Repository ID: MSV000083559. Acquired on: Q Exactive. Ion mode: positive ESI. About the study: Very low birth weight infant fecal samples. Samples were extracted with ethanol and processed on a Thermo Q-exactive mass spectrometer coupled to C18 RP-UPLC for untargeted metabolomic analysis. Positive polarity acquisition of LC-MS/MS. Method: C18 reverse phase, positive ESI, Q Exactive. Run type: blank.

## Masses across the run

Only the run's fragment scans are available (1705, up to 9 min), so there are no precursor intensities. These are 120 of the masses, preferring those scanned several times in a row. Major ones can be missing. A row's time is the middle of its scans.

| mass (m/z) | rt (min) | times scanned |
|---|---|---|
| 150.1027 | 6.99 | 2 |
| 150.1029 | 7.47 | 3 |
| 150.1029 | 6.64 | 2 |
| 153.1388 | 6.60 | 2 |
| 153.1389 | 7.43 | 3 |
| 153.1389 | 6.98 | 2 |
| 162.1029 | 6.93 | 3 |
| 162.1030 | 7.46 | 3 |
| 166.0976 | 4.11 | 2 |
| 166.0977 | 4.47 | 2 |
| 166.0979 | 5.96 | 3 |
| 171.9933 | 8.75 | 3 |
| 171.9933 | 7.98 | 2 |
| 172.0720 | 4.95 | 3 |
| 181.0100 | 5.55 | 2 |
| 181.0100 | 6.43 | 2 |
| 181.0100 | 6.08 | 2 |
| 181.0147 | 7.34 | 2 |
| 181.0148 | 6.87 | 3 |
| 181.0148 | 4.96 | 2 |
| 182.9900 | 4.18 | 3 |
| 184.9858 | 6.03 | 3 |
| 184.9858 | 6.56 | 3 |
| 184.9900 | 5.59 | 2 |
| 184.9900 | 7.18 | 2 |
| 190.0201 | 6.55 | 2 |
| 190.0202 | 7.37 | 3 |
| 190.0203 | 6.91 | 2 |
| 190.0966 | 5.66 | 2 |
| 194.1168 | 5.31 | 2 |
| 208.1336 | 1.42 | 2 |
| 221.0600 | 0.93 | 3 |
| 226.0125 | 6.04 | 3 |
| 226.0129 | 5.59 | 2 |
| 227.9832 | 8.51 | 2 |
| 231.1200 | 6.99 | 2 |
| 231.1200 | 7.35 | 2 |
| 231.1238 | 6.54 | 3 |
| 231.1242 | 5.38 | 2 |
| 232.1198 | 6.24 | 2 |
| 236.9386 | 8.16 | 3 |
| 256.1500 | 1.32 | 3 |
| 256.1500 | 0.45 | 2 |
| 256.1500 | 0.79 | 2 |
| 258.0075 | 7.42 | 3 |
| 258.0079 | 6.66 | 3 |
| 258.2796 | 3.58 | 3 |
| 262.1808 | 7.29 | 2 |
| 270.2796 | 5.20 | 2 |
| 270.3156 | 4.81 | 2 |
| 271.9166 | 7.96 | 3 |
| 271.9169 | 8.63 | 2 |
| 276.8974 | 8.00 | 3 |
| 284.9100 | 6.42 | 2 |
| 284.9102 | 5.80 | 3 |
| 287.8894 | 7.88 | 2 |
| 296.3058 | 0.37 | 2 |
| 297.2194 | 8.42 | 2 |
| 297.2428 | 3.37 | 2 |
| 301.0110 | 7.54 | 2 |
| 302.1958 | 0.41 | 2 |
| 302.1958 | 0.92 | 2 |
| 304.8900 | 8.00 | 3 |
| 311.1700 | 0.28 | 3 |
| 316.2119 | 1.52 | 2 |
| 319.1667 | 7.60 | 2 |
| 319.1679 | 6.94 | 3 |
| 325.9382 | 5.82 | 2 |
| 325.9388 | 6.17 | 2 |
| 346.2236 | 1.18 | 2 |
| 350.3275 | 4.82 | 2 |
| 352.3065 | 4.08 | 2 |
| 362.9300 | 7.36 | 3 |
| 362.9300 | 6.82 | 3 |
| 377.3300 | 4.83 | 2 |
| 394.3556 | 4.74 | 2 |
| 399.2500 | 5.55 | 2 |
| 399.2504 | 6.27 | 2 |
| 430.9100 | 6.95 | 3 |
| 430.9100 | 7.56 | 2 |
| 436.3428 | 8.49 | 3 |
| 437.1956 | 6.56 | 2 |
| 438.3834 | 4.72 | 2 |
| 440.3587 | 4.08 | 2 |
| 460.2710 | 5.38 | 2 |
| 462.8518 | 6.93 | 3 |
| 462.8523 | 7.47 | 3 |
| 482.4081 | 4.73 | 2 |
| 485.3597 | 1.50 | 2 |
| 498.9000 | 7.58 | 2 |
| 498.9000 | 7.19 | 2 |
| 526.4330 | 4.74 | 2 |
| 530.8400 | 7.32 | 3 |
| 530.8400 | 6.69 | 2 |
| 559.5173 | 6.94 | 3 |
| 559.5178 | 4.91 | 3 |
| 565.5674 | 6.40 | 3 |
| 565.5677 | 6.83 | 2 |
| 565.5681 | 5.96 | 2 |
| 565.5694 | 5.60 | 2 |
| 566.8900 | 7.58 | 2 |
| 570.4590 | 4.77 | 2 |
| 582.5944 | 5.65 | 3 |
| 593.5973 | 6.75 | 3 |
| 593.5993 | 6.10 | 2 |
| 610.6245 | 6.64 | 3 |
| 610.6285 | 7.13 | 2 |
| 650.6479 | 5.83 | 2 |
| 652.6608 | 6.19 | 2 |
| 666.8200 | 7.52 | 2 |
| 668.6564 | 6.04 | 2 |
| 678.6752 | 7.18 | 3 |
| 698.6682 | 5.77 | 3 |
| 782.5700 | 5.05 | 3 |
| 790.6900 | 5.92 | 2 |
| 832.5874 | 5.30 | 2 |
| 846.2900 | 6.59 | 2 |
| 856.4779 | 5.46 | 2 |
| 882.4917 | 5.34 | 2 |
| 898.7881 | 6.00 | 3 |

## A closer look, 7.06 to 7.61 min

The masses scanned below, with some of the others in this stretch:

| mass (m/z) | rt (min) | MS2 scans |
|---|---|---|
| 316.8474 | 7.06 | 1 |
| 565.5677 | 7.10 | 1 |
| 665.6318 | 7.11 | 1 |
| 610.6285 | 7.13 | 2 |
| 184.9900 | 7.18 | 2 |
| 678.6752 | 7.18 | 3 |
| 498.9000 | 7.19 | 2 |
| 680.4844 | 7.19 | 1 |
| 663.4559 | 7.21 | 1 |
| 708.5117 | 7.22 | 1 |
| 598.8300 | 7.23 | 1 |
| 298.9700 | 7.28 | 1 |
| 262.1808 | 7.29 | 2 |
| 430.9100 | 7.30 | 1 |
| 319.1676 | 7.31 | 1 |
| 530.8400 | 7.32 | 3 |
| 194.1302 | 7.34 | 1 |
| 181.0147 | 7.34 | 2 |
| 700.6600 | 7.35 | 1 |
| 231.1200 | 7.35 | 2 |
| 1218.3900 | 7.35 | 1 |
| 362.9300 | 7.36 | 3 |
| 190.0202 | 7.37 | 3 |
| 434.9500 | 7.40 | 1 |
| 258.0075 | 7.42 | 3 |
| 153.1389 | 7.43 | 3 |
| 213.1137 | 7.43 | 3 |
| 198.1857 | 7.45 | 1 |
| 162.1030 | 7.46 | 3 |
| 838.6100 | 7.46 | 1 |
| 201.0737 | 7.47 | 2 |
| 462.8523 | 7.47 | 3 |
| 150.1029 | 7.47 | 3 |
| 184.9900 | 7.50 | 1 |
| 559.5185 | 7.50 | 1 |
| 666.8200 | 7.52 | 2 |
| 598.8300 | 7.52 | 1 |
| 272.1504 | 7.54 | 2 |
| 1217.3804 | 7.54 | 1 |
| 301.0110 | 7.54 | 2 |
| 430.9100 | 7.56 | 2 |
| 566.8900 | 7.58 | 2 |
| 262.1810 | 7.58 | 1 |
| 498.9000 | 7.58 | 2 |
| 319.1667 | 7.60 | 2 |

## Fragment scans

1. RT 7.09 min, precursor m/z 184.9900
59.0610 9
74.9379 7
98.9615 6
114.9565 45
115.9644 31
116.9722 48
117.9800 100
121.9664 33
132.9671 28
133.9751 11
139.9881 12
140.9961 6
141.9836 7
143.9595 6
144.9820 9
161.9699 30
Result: Reads as inorganic or metal-containing ion.

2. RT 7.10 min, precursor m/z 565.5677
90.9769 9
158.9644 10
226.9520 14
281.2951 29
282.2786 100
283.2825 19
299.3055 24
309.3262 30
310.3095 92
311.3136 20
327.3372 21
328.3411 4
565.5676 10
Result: [M+H]+ of C36H72N2O2; probably N-[2-(hexadecanoylamino)ethyl]octadecanamide, CCCCCCCCCCCCCCCCCC(=O)NCCNC(=O)CCCCCCCCCCCCCCC or a near isomer. Likely class: Fatty Acyls.
Annotated peaks:
- 281.2951: C18H37N2+
- 282.2786: C18H36NO+
- 299.3055: C18H39N2O+
- 309.3262: C20H41N2+
- 310.3095: C20H40NO+
- 327.3372: C20H43N2O+
- 565.5676: C36H73N2O2+ precursor

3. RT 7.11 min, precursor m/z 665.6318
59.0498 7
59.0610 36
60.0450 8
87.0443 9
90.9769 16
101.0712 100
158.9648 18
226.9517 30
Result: Fragments with one fitting formula: 101.0712 C4H9N2O+, 87.0443 C4H7O2+, 60.0450 C2H6NO+, 59.0610 C2H7N2+, 59.0498 C3H7O+. Candidate ion formulas, none certain: C45H81N2O+, score 0.09.

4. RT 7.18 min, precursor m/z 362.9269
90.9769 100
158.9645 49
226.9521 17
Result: Reads as salt cluster ion.

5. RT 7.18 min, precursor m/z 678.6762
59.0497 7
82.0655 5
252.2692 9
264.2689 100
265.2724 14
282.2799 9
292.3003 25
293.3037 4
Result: ceramide; Cer 18:1;O2/26:0; C44H87NO3; [M+H]+. Double-bond positions are not determined.
Annotated peaks:
- 59.0497: C3H7O+
- 82.0655: C5H8N+
- 252.2692: C17H34N+
- 264.2689: C18H34N+
- 282.2799: C18H36NO+
- 292.3003: C20H38N+

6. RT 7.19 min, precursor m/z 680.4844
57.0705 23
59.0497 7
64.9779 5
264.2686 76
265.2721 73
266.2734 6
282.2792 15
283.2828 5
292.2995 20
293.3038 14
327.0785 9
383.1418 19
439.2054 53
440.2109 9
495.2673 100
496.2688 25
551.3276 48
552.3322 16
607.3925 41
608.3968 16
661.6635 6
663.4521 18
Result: Ion formula probably C42H67NO4P+.
Annotated peaks:
- 57.0705: C4H9+
- 59.0497: C3H7O+
- 264.2686: C18H34N+
- 282.2792: C18H36NO+
- 292.2995: C20H38N+
- 327.0785: C18H16O4P+
- 383.1418: C22H24O4P+
- 439.2054: C26H32O4P+
- 495.2673: C30H40O4P+
- 551.3276: C34H48O4P+
- 607.3925: C38H56O4P+ loss of C4H11N
- 663.4521: C42H64O4P+ loss of NH3

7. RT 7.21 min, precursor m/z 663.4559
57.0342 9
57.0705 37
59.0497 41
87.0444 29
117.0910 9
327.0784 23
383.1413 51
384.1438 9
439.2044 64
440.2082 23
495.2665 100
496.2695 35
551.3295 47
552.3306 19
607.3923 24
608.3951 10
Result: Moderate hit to Tris(2,4-di-tert-butylphenyl)phosphate, CC(C)(C)c1ccc(OP(=O)(Oc2ccc(C(C)(C)C)cc2C(C)(C)C)Oc2ccc(C(C)(C)C)cc2C(C)(C)C)c(C(C)(C)C)c1; C42H63O4P as [M+H]+. The formula is firmer than the structure. Compound class: Organic acids and derivatives / Organic phosphoric acids and derivatives.
Annotated peaks:
- 327.0784: C18H16O4P+
- 383.1413: C22H24O4P+
- 439.2044: C26H32O4P+
- 495.2665: C30H40O4P+
- 551.3295: C34H48O4P+
- 607.3923: C38H56O4P+ loss of C4H8

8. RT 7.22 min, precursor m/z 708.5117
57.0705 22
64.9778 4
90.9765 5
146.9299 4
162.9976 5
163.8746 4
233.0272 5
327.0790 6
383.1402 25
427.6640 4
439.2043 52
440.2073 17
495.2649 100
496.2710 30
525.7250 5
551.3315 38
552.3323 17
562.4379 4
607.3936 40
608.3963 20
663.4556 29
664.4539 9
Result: Losses from the precursor: C2H7N to 663.4556. Fragments with one fitting formula: 57.0705 C4H9+.

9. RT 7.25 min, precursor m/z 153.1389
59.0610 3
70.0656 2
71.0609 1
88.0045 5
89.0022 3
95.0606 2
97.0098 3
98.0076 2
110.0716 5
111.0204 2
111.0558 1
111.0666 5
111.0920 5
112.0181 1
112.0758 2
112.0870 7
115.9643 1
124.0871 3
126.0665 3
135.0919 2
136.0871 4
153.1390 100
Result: Ion formula probably C9H17N2+. This scan alone may not settle the call.

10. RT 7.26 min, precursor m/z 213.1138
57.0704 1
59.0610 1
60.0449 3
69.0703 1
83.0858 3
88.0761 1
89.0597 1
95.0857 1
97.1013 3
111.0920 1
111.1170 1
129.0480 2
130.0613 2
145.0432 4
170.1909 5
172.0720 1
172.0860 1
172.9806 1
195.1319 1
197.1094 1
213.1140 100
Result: Ion formula probably C12H13N4+. Another ion of the same compound would help confirm this.

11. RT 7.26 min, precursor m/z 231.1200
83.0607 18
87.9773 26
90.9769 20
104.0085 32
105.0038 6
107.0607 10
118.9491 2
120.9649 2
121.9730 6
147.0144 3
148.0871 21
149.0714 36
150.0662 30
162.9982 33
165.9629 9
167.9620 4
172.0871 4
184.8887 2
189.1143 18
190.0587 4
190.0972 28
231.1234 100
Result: Fragments with one fitting formula: 107.0607 C6H7N2+, 83.0607 C4H7N2+.

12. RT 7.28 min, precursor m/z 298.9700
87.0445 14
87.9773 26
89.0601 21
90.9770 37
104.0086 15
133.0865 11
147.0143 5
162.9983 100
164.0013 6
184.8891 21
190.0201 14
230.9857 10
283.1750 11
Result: Fragments with one fitting formula: 89.0601 C4H9O2+, 87.0445 C4H7O2+. Possible markers: 89.0601 (polyethylene glycol unit).

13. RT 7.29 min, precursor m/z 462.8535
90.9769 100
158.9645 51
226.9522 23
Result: Likely salt cluster ion: C4H8O10Cl2Na6K+.

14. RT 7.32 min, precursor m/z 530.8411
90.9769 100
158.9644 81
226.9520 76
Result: Likely salt cluster ion: C5H9O12Cl2Na7K+.

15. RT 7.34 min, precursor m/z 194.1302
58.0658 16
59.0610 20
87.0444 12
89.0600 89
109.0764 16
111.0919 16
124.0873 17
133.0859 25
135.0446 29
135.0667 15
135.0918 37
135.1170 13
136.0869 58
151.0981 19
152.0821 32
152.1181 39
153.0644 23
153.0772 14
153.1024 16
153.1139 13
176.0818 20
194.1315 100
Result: Fragments with one fitting formula: 152.1181 C8H14N3+, 135.1170 C10H15+, 135.0918 C8H11N2+, 111.0919 C6H11N2+, 109.0764 C6H9N2+, 59.0610 C2H7N2+, 58.0658 C3H8N+.

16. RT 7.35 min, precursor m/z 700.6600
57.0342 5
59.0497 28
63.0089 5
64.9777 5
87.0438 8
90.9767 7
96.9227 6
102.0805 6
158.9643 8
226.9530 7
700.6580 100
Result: Tentatively the lipid Cer 44:1;O2 (C44H87NO3, [M+Na]+). Another ion of the same compound would help confirm this.
Annotated peaks:
- 57.0342: C3H5O+
- 59.0497: C3H7O+
- 87.0438: C4H7O2+
- 700.6580: C44H87NNaO3+ precursor

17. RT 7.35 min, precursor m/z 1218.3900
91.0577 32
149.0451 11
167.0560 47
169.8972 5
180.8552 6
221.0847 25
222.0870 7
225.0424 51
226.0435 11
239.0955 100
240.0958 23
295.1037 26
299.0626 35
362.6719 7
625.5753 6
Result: Reads as siloxane background ion.

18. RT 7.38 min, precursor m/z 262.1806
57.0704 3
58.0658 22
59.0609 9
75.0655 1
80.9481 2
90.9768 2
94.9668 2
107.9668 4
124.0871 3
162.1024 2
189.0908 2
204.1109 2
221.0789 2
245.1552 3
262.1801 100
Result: Ion formula C16H24NO2+; adduct and structure open. This scan alone may not settle the call.
Annotated peaks:
- 57.0704: C4H9+
- 58.0658: C3H8N+
- 189.0908: C12H13O2+ loss of C4H11N
- 245.1552: C16H21O2+ loss of NH3
- 262.1801: C16H24NO2+ precursor

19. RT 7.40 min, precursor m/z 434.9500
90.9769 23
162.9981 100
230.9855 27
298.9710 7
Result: Reads as inorganic or metal-containing ion.

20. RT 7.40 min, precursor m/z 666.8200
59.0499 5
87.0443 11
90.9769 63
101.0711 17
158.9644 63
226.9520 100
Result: Reads as inorganic or metal-containing ion.

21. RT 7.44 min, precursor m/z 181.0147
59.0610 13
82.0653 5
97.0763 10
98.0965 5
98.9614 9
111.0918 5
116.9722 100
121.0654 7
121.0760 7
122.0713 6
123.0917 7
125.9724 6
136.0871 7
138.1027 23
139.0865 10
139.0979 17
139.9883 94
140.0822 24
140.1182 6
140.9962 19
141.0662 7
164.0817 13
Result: Likely nickel adduct ion: NiC6H9N3+.

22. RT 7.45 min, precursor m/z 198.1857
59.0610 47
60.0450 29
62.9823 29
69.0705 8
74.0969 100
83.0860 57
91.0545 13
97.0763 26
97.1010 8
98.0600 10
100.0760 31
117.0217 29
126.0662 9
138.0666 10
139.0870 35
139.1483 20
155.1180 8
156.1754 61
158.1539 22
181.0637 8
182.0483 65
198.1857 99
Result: Likely formula C12H23NO ([M+H]+, ion C12H24NO+).
Annotated peaks:
- 60.0450: C2H6NO+
- 69.0705: C5H9+
- 74.0969: C4H12N+
- 83.0860: C6H11+
- 91.0545: C7H7+
- 97.1010: C7H13+
- 98.0600: C5H8NO+
- 100.0760: C5H10NO+ loss of C7H14
- 139.1483: C10H19+ loss of C2H5NO
- 156.1754: C10H22N+ loss of C2H2O
- 158.1539: C9H20NO+ loss of C3H4
- 198.1857: C12H24NO+ precursor
Structure candidates for C12H23NO [M+H]+, most likely first:
- N-dec-9-enylacetamide, C=CCCCCCCCCNC(C)=O, p=0.16
- something else, p=0.84

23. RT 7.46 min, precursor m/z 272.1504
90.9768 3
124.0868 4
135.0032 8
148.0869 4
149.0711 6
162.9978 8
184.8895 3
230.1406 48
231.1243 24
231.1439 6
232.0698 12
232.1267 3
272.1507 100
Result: Ion formula probably C14H18N5O+. Another ion of the same compound would help confirm this.
Annotated peaks:
- 124.0868: C6H10N3+
- 148.0869: C8H10N3+
- 149.0711: C8H9N2O+
- 230.1406: C12H16N5+ loss of C2H2O
- 231.1243: C12H15N4O+ loss of C2H3N
- 272.1507: C14H18N5O+ precursor

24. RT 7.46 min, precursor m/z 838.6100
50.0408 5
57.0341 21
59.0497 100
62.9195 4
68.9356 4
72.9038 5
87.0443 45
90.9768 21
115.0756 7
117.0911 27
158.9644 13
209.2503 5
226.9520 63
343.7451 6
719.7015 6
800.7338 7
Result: Fragments with one fitting formula: 87.0443 C4H7O2+, 59.0497 C3H7O+, 57.0341 C3H5O+.

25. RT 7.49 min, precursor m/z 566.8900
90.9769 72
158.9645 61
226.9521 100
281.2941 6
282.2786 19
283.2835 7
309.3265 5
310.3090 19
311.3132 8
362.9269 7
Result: Reads as salt cluster ion.

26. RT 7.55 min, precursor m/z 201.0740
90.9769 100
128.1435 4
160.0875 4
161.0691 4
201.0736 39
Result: Ion formula probably C8H10N4NaO+. Another ion of the same compound would help confirm this. Some main peaks are unassigned, so the spectrum may be mixed.

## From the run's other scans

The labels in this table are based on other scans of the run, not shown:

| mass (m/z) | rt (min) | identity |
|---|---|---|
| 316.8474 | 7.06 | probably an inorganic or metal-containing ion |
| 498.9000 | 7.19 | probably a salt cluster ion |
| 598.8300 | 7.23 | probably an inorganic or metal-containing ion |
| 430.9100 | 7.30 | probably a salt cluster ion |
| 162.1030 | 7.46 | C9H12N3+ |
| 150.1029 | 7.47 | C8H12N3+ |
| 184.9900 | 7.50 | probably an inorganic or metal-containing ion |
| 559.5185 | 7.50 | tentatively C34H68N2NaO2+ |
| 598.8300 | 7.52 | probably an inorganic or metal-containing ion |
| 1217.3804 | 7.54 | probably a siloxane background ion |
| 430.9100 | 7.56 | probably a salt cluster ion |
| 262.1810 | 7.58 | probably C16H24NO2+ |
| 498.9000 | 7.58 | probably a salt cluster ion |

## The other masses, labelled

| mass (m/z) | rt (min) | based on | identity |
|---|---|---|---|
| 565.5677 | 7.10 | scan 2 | likely N-[2-(hexadecanoylamino)ethyl]octadecanamide or an isomer, C36H72N2O2 [M+H]+, usually a lab contaminant |
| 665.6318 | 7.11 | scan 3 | unknown |
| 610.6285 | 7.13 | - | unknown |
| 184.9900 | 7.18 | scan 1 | probably an inorganic or metal-containing ion |
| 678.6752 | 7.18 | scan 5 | Cer 18:1;O2/26:0, C44H87NO3 [M+H]+ |
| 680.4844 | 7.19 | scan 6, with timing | probably [M+NH4]+ of the molecule that gives 663.4559 (tentatively Tris(2,4-di-tert-butylphenyl)phosphate or an isomer), usually a lab contaminant |
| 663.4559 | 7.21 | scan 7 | tentatively Tris(2,4-di-tert-butylphenyl)phosphate or an isomer, C42H63O4P [M+H]+, usually a lab contaminant |
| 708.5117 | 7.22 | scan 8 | unknown |
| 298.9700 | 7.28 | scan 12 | unknown |
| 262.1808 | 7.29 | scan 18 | probably C16H24NO2+ |
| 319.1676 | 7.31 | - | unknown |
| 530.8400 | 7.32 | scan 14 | probably a salt cluster ion |
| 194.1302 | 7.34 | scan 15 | unknown |
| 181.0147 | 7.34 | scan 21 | probably a nickel adduct ion |
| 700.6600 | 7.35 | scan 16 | tentatively Cer 44:1;O2, C44H87NO3 [M+Na]+ |
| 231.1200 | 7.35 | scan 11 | unknown |
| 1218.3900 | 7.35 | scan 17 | probably a siloxane background ion |
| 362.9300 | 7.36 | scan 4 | probably a salt cluster ion |
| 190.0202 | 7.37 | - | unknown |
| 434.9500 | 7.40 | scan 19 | probably an inorganic or metal-containing ion |
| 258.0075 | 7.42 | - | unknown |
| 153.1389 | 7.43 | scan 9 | tentatively C9H17N2+ |
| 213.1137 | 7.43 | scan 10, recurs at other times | tentatively C12H13N4+ (perhaps background, or a peak's tail) |
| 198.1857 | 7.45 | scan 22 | probably C12H23NO [M+H]+ |
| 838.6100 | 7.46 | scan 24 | unknown |
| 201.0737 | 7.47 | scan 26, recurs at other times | tentatively C8H10N4NaO+ (the spectrum may be mixed) (perhaps background, or a peak's tail) |
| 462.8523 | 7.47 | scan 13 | probably a salt cluster ion |
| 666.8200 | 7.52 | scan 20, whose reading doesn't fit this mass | unknown |
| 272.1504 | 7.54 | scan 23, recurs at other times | tentatively C14H18N5O+ (perhaps background, or a peak's tail) |
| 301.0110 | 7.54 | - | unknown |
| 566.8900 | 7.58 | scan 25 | probably a salt cluster ion |
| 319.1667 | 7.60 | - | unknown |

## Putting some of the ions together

- At 7.21 min, 2 masses probably come from one molecule, tentatively Tris(2,4-di-tert-butylphenyl)phosphate or an isomer (C42H63O4P), usually a lab contaminant: 663.4559 [M+H]+ and 680.4844 [M+NH4]+.